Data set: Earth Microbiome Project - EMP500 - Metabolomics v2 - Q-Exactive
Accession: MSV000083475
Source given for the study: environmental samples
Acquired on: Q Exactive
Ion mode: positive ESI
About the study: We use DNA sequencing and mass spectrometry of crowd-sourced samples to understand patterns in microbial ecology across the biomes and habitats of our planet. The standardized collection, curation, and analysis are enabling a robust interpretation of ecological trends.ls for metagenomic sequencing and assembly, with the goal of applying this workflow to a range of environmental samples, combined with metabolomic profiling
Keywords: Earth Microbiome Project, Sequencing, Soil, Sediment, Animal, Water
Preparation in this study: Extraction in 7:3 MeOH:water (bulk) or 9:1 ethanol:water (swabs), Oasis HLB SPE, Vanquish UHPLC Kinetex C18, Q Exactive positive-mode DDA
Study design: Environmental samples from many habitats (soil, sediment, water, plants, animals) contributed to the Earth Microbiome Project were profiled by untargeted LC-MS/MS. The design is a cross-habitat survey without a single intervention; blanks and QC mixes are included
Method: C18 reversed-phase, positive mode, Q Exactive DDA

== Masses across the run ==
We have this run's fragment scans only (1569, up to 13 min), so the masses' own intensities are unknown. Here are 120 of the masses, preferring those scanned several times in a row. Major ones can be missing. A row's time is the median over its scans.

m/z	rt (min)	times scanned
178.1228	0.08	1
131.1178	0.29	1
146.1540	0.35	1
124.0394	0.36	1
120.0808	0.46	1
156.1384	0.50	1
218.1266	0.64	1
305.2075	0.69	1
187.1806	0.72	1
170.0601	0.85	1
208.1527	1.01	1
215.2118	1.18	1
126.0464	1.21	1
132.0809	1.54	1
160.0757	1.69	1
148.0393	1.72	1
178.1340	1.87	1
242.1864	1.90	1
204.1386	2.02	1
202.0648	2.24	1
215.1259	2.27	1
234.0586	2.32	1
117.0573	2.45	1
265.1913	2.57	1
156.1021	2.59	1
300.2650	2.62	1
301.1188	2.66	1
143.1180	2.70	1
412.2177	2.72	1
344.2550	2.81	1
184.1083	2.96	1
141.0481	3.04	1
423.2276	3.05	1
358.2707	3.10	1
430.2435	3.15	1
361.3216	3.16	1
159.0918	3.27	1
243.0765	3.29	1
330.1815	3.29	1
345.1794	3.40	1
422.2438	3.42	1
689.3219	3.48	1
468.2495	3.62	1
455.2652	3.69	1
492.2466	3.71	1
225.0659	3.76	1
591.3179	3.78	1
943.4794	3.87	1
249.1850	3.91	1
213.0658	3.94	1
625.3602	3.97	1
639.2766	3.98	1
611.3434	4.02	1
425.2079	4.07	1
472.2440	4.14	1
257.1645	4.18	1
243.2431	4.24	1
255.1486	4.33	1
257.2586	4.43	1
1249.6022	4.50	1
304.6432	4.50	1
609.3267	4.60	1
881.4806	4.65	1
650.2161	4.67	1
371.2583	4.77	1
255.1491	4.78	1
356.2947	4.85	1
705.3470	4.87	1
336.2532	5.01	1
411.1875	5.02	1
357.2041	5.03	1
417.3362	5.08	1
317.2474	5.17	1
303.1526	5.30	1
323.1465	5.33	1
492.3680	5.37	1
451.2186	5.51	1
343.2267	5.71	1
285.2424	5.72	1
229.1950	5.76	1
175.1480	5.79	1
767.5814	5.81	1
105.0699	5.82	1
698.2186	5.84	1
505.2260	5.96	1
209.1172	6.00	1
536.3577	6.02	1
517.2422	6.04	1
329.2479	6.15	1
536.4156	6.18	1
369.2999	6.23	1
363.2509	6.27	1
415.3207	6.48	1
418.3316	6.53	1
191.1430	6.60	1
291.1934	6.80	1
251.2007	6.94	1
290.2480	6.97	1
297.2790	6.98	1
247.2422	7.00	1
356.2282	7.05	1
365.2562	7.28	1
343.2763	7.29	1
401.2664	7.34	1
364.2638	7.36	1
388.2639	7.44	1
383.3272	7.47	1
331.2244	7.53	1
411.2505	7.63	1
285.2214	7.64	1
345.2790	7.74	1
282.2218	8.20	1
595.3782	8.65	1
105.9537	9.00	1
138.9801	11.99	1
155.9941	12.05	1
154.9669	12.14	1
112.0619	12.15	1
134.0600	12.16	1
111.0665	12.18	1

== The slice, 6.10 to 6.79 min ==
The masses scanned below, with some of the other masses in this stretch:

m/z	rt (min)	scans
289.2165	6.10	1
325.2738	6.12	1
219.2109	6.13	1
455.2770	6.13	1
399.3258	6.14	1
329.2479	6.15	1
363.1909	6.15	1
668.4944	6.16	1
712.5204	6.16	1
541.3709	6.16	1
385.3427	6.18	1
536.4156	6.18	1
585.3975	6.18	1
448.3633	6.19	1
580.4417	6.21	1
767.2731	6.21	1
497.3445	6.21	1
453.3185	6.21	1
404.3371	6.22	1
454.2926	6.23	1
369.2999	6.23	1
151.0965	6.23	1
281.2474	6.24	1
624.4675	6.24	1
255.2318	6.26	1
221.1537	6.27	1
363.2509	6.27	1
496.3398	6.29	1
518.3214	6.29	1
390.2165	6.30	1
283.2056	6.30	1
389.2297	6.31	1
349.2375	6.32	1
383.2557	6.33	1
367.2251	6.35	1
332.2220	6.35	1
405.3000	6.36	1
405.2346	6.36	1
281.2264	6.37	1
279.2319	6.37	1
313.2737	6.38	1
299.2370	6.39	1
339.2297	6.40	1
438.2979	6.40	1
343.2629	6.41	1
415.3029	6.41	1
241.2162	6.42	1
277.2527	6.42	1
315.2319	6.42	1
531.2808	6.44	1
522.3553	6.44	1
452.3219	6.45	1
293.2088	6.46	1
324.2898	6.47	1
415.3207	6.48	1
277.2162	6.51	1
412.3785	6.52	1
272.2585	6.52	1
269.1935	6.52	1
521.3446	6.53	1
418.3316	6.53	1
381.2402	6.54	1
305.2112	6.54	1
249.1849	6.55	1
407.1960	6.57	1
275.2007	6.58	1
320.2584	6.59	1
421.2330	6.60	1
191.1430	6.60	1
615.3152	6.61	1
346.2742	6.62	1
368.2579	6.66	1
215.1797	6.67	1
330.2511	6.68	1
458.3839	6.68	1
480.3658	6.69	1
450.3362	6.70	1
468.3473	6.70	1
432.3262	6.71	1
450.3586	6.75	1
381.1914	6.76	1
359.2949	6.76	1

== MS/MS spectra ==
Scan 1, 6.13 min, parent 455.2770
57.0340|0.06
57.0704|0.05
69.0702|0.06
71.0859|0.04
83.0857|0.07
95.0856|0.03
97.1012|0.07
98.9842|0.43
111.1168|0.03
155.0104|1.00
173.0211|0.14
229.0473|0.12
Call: A weak lead: LPG O-15:1, C21H43O8P, [M+H]+.
Assigned peaks: m/z 57.0340 C3H5O+; m/z 57.0704 C4H9+; m/z 69.0702 C5H9+; m/z 83.0857 C6H11+; m/z 97.1012 C7H13+; m/z 98.9842 H4O4P+; m/z 155.0104 C3H8O5P+; m/z 173.0211 C3H10O6P+; m/z 229.0473 C6H14O7P+

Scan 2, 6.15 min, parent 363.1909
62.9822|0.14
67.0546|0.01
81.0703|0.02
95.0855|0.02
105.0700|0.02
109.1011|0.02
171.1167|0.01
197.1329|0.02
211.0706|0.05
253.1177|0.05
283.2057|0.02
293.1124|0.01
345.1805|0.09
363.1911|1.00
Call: Best ion formula, uncertain: C19H27N2O5+. A better scan would help confirm this.
Assigned peaks: m/z 67.0546 C5H7+; m/z 81.0703 C6H9+; m/z 95.0855 C7H11+; m/z 105.0700 C8H9+; m/z 109.1011 C8H13+; m/z 171.1167 C13H15+; m/z 197.1329 C15H17+; m/z 211.0706 C9H11N2O4+; m/z 253.1177 C12H17N2O4+; m/z 293.1124 C14H17N2O5+ (loss of C5H10); m/z 345.1805 C19H25N2O4+ (loss of H2O); m/z 363.1911 C19H27N2O5+ precursor

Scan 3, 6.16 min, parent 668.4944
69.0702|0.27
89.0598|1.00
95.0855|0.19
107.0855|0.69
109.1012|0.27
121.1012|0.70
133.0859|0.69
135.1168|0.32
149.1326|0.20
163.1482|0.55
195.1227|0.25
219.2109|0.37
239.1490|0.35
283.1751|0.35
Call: Best ion formula, uncertain: C34H70NO11+.
Assigned peaks: m/z 69.0702 C5H9+; m/z 89.0598 C4H9O2+; m/z 95.0855 C7H11+; m/z 107.0855 C8H11+; m/z 109.1012 C8H13+; m/z 121.1012 C9H13+; m/z 133.0859 C6H13O3+; m/z 135.1168 C10H15+; m/z 149.1326 C11H17+; m/z 163.1482 C12H19+; m/z 195.1227 C8H19O5+; m/z 219.2109 C16H27+; m/z 239.1490 C10H23O6+; m/z 283.1751 C12H27O7+

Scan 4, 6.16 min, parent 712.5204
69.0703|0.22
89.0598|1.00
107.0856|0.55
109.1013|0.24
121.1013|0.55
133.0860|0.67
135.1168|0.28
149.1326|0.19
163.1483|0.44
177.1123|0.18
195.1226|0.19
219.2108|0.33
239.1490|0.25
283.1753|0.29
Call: Likely formula C36H70O12 ([M+NH4]+, ion C36H74NO12+).
Assigned peaks: m/z 69.0703 C5H9+; m/z 89.0598 C4H9O2+; m/z 107.0856 C8H11+; m/z 109.1013 C8H13+; m/z 121.1013 C9H13+; m/z 133.0860 C6H13O3+; m/z 135.1168 C10H15+; m/z 149.1326 C11H17+; m/z 163.1483 C12H19+; m/z 177.1123 C8H17O4+; m/z 195.1226 C8H19O5+; m/z 219.2108 C16H27+; m/z 239.1490 C10H23O6+; m/z 283.1753 C12H27O7+

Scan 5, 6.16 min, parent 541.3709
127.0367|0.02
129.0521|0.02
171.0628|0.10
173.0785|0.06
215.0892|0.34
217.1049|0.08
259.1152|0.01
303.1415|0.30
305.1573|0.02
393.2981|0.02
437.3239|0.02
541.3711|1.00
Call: Best ion formula, uncertain: C28H54NaO8+.
Assigned peaks: m/z 127.0367 C4H8NaO3+; m/z 129.0521 C4H10NaO3+; m/z 171.0628 C6H12NaO4+; m/z 173.0785 C6H14NaO4+; m/z 215.0892 C8H16NaO5+; m/z 217.1049 C8H18NaO5+; m/z 303.1415 C12H24NaO7+; m/z 305.1573 C12H26NaO7+; m/z 393.2981 C22H42NaO4+; m/z 437.3239 C24H46NaO5+; m/z 541.3711 C28H54NaO8+ precursor

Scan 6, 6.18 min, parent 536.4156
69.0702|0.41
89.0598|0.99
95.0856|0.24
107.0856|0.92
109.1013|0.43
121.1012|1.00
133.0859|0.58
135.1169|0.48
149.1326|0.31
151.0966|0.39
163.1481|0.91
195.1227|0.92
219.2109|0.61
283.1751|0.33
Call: Likely formula C28H54O8 ([M+NH4]+, ion C28H58NO8+).
Assigned peaks: m/z 69.0702 C5H9+; m/z 95.0856 C7H11+; m/z 107.0856 C8H11+; m/z 109.1013 C8H13+; m/z 121.1012 C9H13+; m/z 135.1169 C10H15+; m/z 149.1326 C11H17+; m/z 151.0966 C6H15O4+; m/z 163.1481 C12H19+; m/z 195.1227 C8H19O5+; m/z 219.2109 C16H27+; m/z 283.1751 C12H27O7+

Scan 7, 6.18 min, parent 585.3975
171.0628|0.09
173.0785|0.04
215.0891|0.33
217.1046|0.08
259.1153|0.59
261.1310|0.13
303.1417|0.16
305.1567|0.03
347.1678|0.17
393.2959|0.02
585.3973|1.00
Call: Best ion formula, uncertain: C30H58NaO9+.
Assigned peaks: m/z 171.0628 C6H12NaO4+; m/z 173.0785 C6H14NaO4+; m/z 215.0891 C8H16NaO5+; m/z 217.1046 C8H18NaO5+; m/z 259.1153 C10H20NaO6+; m/z 261.1310 C10H22NaO6+; m/z 303.1417 C12H24NaO7+; m/z 305.1567 C12H26NaO7+; m/z 347.1678 C14H28NaO8+; m/z 585.3973 C30H58NaO9+ precursor

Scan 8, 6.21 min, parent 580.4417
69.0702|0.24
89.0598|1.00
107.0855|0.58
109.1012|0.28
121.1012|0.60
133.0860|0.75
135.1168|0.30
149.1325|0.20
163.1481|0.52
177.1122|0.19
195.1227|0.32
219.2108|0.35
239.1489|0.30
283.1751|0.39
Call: Likely formula C30H58O9 ([M+NH4]+, ion C30H62NO9+).
Assigned peaks: m/z 69.0702 C5H9+; m/z 89.0598 C4H9O2+; m/z 107.0855 C8H11+; m/z 109.1012 C8H13+; m/z 121.1012 C9H13+; m/z 133.0860 C6H13O3+; m/z 135.1168 C10H15+; m/z 149.1325 C11H17+; m/z 163.1481 C12H19+; m/z 177.1122 C8H17O4+; m/z 195.1227 C8H19O5+; m/z 219.2108 C16H27+; m/z 239.1489 C10H23O6+; m/z 283.1751 C12H27O7+

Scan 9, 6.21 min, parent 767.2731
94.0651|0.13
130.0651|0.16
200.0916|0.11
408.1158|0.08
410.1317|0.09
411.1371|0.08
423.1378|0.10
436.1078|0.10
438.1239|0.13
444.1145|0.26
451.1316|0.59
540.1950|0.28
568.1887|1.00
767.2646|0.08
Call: By mass alone: 130.0651 C9H8N+, 94.0651 C6H8N+. Possible markers: 130.0651 (indole methylene).

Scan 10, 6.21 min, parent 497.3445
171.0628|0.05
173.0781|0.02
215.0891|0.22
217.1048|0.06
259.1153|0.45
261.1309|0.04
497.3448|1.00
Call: Best ion formula, uncertain: C26H50NaO7+.
Assigned peaks: m/z 171.0628 C6H12NaO4+; m/z 173.0781 C6H14NaO4+; m/z 215.0891 C8H16NaO5+; m/z 217.1048 C8H18NaO5+; m/z 259.1153 C10H20NaO6+; m/z 261.1309 C10H22NaO6+; m/z 497.3448 C26H50NaO7+ precursor

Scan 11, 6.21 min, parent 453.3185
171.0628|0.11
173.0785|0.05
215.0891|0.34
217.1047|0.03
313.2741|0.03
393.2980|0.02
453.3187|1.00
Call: Best ion formula, uncertain: C24H46NaO6+.
Assigned peaks: m/z 171.0628 C6H12NaO4+; m/z 173.0785 C6H14NaO4+; m/z 215.0891 C8H16NaO5+; m/z 217.1047 C8H18NaO5+; m/z 313.2741 C19H37O3+; m/z 393.2980 C22H42NaO4+ (loss of C2H4O2); m/z 453.3187 C24H46NaO6+ precursor

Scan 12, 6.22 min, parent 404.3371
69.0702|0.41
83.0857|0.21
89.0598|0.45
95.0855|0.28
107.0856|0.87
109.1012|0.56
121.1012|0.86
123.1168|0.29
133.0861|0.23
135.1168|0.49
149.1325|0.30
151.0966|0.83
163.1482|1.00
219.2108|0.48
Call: Likely formula C22H42O5 ([M+NH4]+, ion C22H46NO5+).
Assigned peaks: m/z 69.0702 C5H9+; m/z 83.0857 C6H11+; m/z 95.0855 C7H11+; m/z 107.0856 C8H11+; m/z 109.1012 C8H13+; m/z 121.1012 C9H13+; m/z 123.1168 C9H15+; m/z 135.1168 C10H15+; m/z 149.1325 C11H17+; m/z 151.0966 C6H15O4+; m/z 163.1482 C12H19+; m/z 219.2108 C16H27+

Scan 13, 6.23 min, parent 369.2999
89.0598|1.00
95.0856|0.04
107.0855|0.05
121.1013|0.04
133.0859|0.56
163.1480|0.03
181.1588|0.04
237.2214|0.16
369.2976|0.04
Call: Comes out with scan 12, and the two masses fit one molecule, C22H42O5, as [M+NH4]+ there and [M+H-H2O]+ here. So this ion is probably C22H41O4+.
Assigned peaks: m/z 95.0856 C7H11+; m/z 107.0855 C8H11+; m/z 181.1588 C12H21O+; m/z 237.2214 C16H29O+; m/z 369.2976 C22H41O4+ precursor

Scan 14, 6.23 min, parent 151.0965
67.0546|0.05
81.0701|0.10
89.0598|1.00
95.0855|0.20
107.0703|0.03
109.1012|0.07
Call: [M+H]+ of C6H14O4; a weak lead is Triethylene glycol, OCCOCCOCCO or something close to it. Likely class: Organooxygen compounds.
Chance of each structure for C6H14O4 [M+H]+: Triethylene glycol, OCCOCCOCCO, p=0.46; something else, p=0.54
Assigned peaks: m/z 67.0546 C5H7+; m/z 89.0598 C4H9O2+ (loss of C2H6O2)

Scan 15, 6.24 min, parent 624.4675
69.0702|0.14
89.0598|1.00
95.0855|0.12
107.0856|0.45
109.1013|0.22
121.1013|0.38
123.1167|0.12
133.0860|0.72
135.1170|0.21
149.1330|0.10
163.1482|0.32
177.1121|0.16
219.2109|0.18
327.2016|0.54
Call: Likely formula C32H62O10 ([M+NH4]+, ion C32H66NO10+).
Assigned peaks: m/z 69.0702 C5H9+; m/z 89.0598 C4H9O2+; m/z 95.0855 C7H11+; m/z 107.0856 C8H11+; m/z 109.1013 C8H13+; m/z 121.1013 C9H13+; m/z 123.1167 C9H15+; m/z 133.0860 C6H13O3+; m/z 135.1170 C10H15+; m/z 149.1330 C11H17+; m/z 163.1482 C12H19+; m/z 177.1121 C8H17O4+; m/z 219.2109 C16H27+; m/z 327.2016 C14H31O8+

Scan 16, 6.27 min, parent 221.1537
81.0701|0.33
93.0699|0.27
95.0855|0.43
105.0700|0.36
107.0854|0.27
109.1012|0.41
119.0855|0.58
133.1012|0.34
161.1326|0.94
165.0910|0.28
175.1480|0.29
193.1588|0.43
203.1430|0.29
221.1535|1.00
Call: Level 3: related to the [M+H-H2O]+ ion of 1-methyl-4-(6-methylhept-5-en-2-yl)-2,3-dioxabicyclo[2.2.2]oct-5-ene, CC(C)=CCCC(C)C12C=CC(C)(CC1)OO2, with +O -CH2 (+1.9793 Da). That gives C14H21O2+. The scaffold is a hypothesis.
Assigned peaks: m/z 81.0701 C6H9+; m/z 93.0699 C7H9+; m/z 95.0855 C7H11+; m/z 105.0700 C8H9+; m/z 107.0854 C8H11+; m/z 109.1012 C8H13+; m/z 119.0855 C9H11+; m/z 133.1012 C10H13+ (loss of C4H8O2); m/z 161.1326 C12H17+ (loss of C2H4O2); m/z 165.0910 C10H13O2+ (loss of C4H8); m/z 175.1480 C13H19+ (loss of CH2O2); m/z 193.1588 C13H21O+ (loss of CO); m/z 203.1430 C14H19O+ (loss of H2O); m/z 221.1535 C14H21O2+ precursor

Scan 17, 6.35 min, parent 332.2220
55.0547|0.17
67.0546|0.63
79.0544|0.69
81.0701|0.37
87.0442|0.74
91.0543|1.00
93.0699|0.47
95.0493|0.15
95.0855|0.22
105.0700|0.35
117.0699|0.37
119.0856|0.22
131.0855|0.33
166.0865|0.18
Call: Ion formula C20H30NO3+; adduct and structure open.
Assigned peaks: m/z 55.0547 C4H7+; m/z 67.0546 C5H7+; m/z 79.0544 C6H7+; m/z 81.0701 C6H9+; m/z 87.0442 C4H7O2+; m/z 91.0543 C7H7+; m/z 93.0699 C7H9+; m/z 95.0493 C6H7O+; m/z 95.0855 C7H11+; m/z 105.0700 C8H9+; m/z 117.0699 C9H9+; m/z 119.0856 C9H11+; m/z 131.0855 C10H11+; m/z 166.0865 C9H12NO2+

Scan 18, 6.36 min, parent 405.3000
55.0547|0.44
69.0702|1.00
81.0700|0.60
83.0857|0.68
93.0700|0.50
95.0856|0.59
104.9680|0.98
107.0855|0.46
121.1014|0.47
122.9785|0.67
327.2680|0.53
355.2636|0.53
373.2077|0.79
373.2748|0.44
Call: Ion formula C25H41O4+; adduct and structure open.
Chance of each structure for C25H40O4 [M+H]+: methyl (3alpha)-3-hydroxy-12-oxocholan-24-oate, COC(=O)CCC(C)C1CCC2C3CCC4CC(O)CCC4(C)C3CC(=O)C12C, p=0.07; CC(CCC(=O)O)C1CCC2C3CCC4CC(OC=O)CCC4(C)C3CCC12C, p=0.03; something else, p=0.90
Assigned peaks: m/z 55.0547 C4H7+; m/z 69.0702 C5H9+; m/z 81.0700 C6H9+; m/z 83.0857 C6H11+; m/z 93.0700 C7H9+; m/z 95.0856 C7H11+; m/z 107.0855 C8H11+; m/z 121.1014 C9H13+; m/z 327.2680 C23H35O+ (loss of C2H6O3); m/z 355.2636 C24H35O2+; m/z 373.2748 C24H37O3+ (loss of CH4O)

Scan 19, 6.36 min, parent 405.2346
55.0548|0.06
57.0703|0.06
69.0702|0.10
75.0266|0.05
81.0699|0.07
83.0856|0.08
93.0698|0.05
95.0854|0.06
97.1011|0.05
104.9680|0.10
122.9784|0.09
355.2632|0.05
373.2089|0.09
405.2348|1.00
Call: Neutral losses: CH4O to 373.2089. By mass alone: 97.1011 C7H13+, 95.0854 C7H11+, 93.0698 C7H9+, 83.0856 C6H11+, 81.0699 C6H9+, 69.0702 C5H9+, 57.0703 C4H9+.

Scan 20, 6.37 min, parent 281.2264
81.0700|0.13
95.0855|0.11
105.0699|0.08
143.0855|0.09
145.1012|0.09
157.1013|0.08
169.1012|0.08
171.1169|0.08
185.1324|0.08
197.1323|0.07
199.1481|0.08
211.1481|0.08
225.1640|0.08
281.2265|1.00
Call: Best ion formula, uncertain: C21H29+.
Assigned peaks: m/z 81.0700 C6H9+; m/z 95.0855 C7H11+; m/z 105.0699 C8H9+; m/z 143.0855 C11H11+; m/z 145.1012 C11H13+; m/z 157.1013 C12H13+; m/z 169.1012 C13H13+; m/z 171.1169 C13H15+; m/z 185.1324 C14H17+ (loss of C7H12); m/z 197.1323 C15H17+ (loss of C6H12); m/z 199.1481 C15H19+ (loss of C6H10); m/z 211.1481 C16H19+ (loss of C5H10); m/z 225.1640 C17H21+ (loss of C4H8); m/z 281.2265 C21H29+ precursor

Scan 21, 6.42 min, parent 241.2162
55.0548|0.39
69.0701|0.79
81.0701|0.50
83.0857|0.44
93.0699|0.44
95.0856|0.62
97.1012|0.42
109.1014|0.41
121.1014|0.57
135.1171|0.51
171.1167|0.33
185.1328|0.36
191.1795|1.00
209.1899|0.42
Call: Likely formula C15H28O2 ([M+H]+, ion C15H29O2+). Likely class: Fatty Acyls.
Assigned peaks: m/z 55.0548 C4H7+; m/z 69.0701 C5H9+; m/z 81.0701 C6H9+; m/z 83.0857 C6H11+; m/z 93.0699 C7H9+; m/z 95.0856 C7H11+; m/z 97.1012 C7H13+; m/z 109.1014 C8H13+; m/z 121.1014 C9H13+; m/z 191.1795 C14H23+; m/z 209.1899 C14H25O+ (loss of CH4O)

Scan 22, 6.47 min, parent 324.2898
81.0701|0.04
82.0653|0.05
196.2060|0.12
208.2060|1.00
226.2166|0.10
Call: A weak lead: Cer 20:1;O2, C20H39NO3, [M+H-H2O]+.
Assigned peaks: m/z 82.0653 C5H8N+; m/z 196.2060 C13H26N+; m/z 208.2060 C14H26N+; m/z 226.2166 C14H28NO+ (loss of C6H10O)

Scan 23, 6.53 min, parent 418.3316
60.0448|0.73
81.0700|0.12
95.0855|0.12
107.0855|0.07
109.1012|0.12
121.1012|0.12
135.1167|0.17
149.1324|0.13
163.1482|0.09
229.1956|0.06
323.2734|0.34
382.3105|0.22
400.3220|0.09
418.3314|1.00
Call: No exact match. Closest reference: Lithocholyl Ethanolamine, CC(CCC(=O)NCCO)C1CCC2C3CCC4CC(O)CCC4(C)C3CCC12C ([M+H]+ 420.3472), shifted by -2.0157 (-H2). Ion C26H44NO3+, neutral C26H43NO3. Probably two fewer hydrogens (one more ring or double bond); the site is not known. The formula is firmer than the structure.
Assigned peaks: m/z 60.0448 C2H6NO+; m/z 81.0700 C6H9+; m/z 95.0855 C7H11+; m/z 107.0855 C8H11+; m/z 109.1012 C8H13+; m/z 121.1012 C9H13+; m/z 135.1167 C10H15+; m/z 149.1324 C11H17+; m/z 163.1482 C12H19+; m/z 229.1956 C17H25+; m/z 323.2734 C24H35+; m/z 400.3220 C26H42NO2+ (loss of H2O); m/z 418.3314 C26H44NO3+ precursor

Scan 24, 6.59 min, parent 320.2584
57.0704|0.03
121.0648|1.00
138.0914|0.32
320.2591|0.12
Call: Level 2: C20H33NO2 | [M+H]+ | CCCCCCCCCCCC(=O)NCCc1ccc(O)cc1 The spectrum does not place double bonds or branches.
Assigned peaks: m/z 57.0704 C4H9+; m/z 121.0648 C8H9O+; m/z 138.0914 C8H12NO+; m/z 320.2591 C20H34NO2+ precursor

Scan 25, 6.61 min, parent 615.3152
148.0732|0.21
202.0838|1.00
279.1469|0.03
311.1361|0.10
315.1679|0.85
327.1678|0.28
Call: Likely formula C33H44N4O6 ([M+Na]+, ion C33H44N4NaO6+). Likely class: Tetrapyrroles and derivatives.
Chance of each structure for C33H44N4O6 [M+Na]+: C=CC1=C(C)C(Cc2[nH]c(CC3=C(CCC(=O)O)C(C)C(=CC4NC(=O)C(C)C4CC)N3)c(CCC(=O)O)c2C)NC1=O, p=0.14; something else, p=0.86
Assigned peaks: m/z 148.0732 C7H11NNaO+; m/z 202.0838 C10H13NNaO2+; m/z 311.1361 C16H20N2NaO3+; m/z 315.1679 C16H24N2NaO3+; m/z 327.1678 C17H24N2NaO3+

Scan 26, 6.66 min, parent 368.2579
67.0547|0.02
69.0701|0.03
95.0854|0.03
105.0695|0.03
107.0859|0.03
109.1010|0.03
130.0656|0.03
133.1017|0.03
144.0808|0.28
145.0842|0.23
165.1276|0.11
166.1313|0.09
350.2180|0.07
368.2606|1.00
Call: By mass alone: 165.1276 C11H17O+, 144.0808 C10H10N+, 133.1017 C10H13+, 130.0656 C9H8N+, 109.1010 C8H13+, 107.0859 C8H11+, 105.0695 C8H9+, 95.0854 C7H11+, 69.0701 C5H9+, 67.0547 C5H7+.

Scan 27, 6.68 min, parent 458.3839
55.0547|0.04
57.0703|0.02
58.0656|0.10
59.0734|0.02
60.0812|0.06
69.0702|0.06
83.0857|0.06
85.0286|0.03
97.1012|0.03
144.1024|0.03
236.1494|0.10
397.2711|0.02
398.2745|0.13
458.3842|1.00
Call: Ion formula C26H52NO5+; adduct and structure open.
Assigned peaks: m/z 55.0547 C4H7+; m/z 57.0703 C4H9+; m/z 58.0656 C3H8N+; m/z 60.0812 C3H10N+; m/z 69.0702 C5H9+; m/z 83.0857 C6H11+; m/z 85.0286 C4H5O2+; m/z 97.1012 C7H13+; m/z 144.1024 C7H14NO2+; m/z 236.1494 C10H22NO5+; m/z 458.3842 C26H52NO5+ precursor

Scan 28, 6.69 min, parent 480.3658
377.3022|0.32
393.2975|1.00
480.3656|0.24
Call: Ion formula C26H51NNaO5+; adduct and structure open. This ion alone may not settle the call.
Assigned peaks: m/z 377.3022 C22H42NaO3+; m/z 393.2975 C22H42NaO4+ (loss of C4H9NO); m/z 480.3656 C26H51NNaO5+ precursor

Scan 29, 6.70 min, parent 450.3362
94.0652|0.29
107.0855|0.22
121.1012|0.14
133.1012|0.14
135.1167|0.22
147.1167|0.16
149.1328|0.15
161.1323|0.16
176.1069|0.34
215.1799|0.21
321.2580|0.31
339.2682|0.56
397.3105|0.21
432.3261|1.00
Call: Best ion formula, uncertain: C30H44NO2+.
Assigned peaks: m/z 94.0652 C6H8N+; m/z 107.0855 C8H11+; m/z 121.1012 C9H13+; m/z 133.1012 C10H13+; m/z 135.1167 C10H15+; m/z 147.1167 C11H15+; m/z 149.1328 C11H17+; m/z 161.1323 C12H17+; m/z 176.1069 C11H14NO+; m/z 215.1799 C16H23+; m/z 321.2580 C24H33+; m/z 339.2682 C24H35O+; m/z 397.3105 C27H41O2+ (loss of C3H3N); m/z 432.3261 C30H42NO+ (loss of H2O)

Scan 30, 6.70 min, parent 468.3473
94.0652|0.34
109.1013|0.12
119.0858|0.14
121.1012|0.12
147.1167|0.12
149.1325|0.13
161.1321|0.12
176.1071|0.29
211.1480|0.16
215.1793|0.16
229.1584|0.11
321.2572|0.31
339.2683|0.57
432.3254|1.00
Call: [M+H]+ of C30H45NO3; best candidate, uncertain: CC(CCC(=O)Nc1ccccc1)C1CCC2C3CCC4CC(O)CCC4(C)C3CC(O)C12C. Likely class: Steroids and steroid derivatives.
Chance of each structure for C30H45NO3 [M+H]+: CC(CCC(=O)Nc1ccccc1)C1CCC2C3CCC4CC(O)CCC4(C)C3CC(O)C12C, p=0.52; something else, p=0.48
Assigned peaks: m/z 94.0652 C6H8N+; m/z 109.1013 C8H13+; m/z 119.0858 C9H11+; m/z 121.1012 C9H13+; m/z 147.1167 C11H15+; m/z 149.1325 C11H17+; m/z 161.1321 C12H17+; m/z 176.1071 C11H14NO+; m/z 211.1480 C16H19+; m/z 215.1793 C16H23+; m/z 229.1584 C16H21O+; m/z 321.2572 C24H33+; m/z 339.2683 C24H35O+; m/z 432.3254 C30H42NO+ (loss of 2 H2O)

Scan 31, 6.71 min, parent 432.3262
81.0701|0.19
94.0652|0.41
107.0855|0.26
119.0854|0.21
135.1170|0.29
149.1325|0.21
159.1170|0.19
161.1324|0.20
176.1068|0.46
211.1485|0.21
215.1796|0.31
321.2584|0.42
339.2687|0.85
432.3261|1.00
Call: Appears at about the same time as scan 30, and the two masses fit one molecule, C30H45NO3, as [M+H]+ there and [M+H-2H2O]+ here. That would make the ion C30H42NO+.
Assigned peaks: m/z 81.0701 C6H9+; m/z 94.0652 C6H8N+; m/z 107.0855 C8H11+; m/z 119.0854 C9H11+; m/z 135.1170 C10H15+; m/z 149.1325 C11H17+; m/z 159.1170 C12H15+; m/z 161.1324 C12H17+; m/z 176.1068 C11H14NO+; m/z 211.1485 C16H19+; m/z 215.1796 C16H23+; m/z 321.2584 C24H33+; m/z 339.2687 C24H35O+ (loss of C6H7N); m/z 432.3261 C30H42NO+ precursor

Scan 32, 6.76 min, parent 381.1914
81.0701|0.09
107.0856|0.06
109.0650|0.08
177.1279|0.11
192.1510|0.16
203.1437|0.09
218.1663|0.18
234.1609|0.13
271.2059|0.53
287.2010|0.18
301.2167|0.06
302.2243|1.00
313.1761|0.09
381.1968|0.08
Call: By mass alone: 109.0650 C7H9O+, 107.0856 C8H11+, 81.0701 C6H9+.

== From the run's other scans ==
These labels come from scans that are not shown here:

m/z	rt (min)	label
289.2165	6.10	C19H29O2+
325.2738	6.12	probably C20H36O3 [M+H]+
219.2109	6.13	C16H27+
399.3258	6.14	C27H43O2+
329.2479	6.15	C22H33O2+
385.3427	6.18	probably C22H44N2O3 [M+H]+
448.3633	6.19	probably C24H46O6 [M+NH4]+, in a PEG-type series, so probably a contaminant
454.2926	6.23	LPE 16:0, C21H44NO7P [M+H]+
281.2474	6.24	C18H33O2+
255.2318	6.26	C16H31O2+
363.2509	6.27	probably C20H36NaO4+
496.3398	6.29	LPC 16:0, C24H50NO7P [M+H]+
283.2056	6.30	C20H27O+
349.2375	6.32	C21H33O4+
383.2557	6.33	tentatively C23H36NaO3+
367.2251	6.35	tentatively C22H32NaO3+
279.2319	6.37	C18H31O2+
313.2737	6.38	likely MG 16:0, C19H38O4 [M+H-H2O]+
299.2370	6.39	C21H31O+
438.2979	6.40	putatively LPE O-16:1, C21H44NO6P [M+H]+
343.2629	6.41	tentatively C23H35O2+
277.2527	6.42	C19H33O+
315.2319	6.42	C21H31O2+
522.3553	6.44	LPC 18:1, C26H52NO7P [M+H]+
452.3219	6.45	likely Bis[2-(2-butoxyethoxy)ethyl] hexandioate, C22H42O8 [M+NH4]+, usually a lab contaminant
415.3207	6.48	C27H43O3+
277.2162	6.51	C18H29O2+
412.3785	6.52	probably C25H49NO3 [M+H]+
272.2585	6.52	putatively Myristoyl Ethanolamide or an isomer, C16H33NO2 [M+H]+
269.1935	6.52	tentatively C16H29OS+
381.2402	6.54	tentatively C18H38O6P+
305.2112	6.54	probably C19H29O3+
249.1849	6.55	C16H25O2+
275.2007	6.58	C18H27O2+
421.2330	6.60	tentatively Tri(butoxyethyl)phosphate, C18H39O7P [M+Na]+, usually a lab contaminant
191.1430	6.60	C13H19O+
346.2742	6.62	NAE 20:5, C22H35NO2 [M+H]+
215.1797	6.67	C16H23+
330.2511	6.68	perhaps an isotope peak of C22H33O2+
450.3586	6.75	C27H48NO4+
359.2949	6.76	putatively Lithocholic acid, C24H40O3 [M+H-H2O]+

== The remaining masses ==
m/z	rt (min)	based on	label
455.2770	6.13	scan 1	tentatively LPG O-15:1, C21H43O8P [M+H]+
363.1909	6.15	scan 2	tentatively C19H27N2O5+
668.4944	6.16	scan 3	tentatively C34H70NO11+, in a PEG-type series, so probably a contaminant
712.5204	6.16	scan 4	probably C36H70O12 [M+NH4]+, in a PEG-type series, so probably a contaminant
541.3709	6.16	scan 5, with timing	probably [M+Na]+ of the molecule that gives 536.4156 (C28H54O8), in a PEG-type series, so probably a contaminant
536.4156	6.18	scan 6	probably C28H54O8 [M+NH4]+, in a PEG-type series, so probably a contaminant
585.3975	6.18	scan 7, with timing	probably [M+Na]+ of the molecule that gives 580.4417 (C30H58O9), in a PEG-type series, so probably a contaminant
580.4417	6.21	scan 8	probably C30H58O9 [M+NH4]+, in a PEG-type series, so probably a contaminant
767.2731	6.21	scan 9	unlabelled
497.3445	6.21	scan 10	tentatively C26H50NaO7+
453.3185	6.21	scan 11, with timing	probably [M+Na]+ of the molecule that gives 448.3633 (C24H46O6), in a PEG-type series, so probably a contaminant
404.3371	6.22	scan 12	probably C22H42O5 [M+NH4]+, in a PEG-type series, so probably a contaminant
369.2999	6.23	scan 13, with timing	probably [M+H-H2O]+ of the molecule that gives 404.3371 (C22H42O5), in a PEG-type series, so probably a contaminant
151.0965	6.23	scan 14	tentatively Triethylene glycol or an isomer, C6H14O4 [M+H]+, usually a lab contaminant
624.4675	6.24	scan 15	probably C32H62O10 [M+NH4]+, in a PEG-type series, so probably a contaminant
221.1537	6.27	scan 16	C14H21O2+
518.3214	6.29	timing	probably [M+Na]+ of the molecule that gives 496.3398 (LPC 16:0)
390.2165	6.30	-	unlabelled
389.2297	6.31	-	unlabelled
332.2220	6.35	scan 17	C20H30NO3+
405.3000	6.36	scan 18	C25H41O4+
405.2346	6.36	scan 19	unlabelled
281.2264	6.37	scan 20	tentatively C21H29+
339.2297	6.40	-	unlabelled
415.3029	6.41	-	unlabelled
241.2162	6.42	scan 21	probably C15H28O2 [M+H]+
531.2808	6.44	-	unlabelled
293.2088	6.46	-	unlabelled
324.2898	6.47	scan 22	tentatively Cer 20:1;O2, C20H39NO3 [M+H-H2O]+
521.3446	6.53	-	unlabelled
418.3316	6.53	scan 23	probably C26H43NO3 [M+H]+
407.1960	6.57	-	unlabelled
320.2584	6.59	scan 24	putatively CCCCCCCCCCCC(=O)NCCc1ccc(O)cc1 or an isomer, C20H33NO2 [M+H]+
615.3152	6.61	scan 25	probably C33H44N4O6 [M+Na]+
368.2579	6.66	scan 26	unlabelled
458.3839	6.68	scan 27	C26H52NO5+
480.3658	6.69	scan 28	probably C26H51NNaO5+
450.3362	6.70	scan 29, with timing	probably [M+H-H2O]+ of the molecule that gives 468.3473 (C30H45NO3)
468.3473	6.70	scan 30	tentatively CC(CCC(=O)Nc1ccccc1)C1CCC2C3CCC4CC(O)CCC4(C)C3CC(O)C12C, C30H45NO3 [M+H]+
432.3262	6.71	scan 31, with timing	probably [M+H-2H2O]+ of the molecule that gives 468.3473 (C30H45NO3)
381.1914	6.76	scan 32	unlabelled

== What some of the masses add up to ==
- At 6.18 min, 2 masses probably come from one molecule, C28H54O8, in a PEG-type series, so probably a contaminant: 536.4156 [M+NH4]+ and 541.3709 [M+Na]+.
- At 6.19 min, 2 masses probably come from one molecule, C24H46O6, in a PEG-type series, so probably a contaminant: 448.3633 [M+NH4]+ and 453.3185 [M+Na]+.
- At 6.21 min, 2 masses probably come from one molecule, C30H58O9, in a PEG-type series, so probably a contaminant: 580.4417 [M+NH4]+ and 585.3975 [M+Na]+.
- At 6.22 min, 2 masses probably come from one molecule, C22H42O5, in a PEG-type series, so probably a contaminant: 404.3371 [M+NH4]+ and 369.2999 [M+H-H2O]+.
- At 6.29 min, 2 masses probably come from one molecule, LPC 16:0 (C24H50NO7P): 496.3398 [M+H]+ and 518.3214 [M+Na]+.
- At 6.70 min, 3 masses probably come from one molecule, tentatively CC(CCC(=O)Nc1ccccc1)C1CCC2C3CCC4CC(O)CCC4(C)C3CC(O)C12C (C30H45NO3): 468.3473 [M+H]+, 450.3362 [M+H-H2O]+ and 432.3262 [M+H-2H2O]+.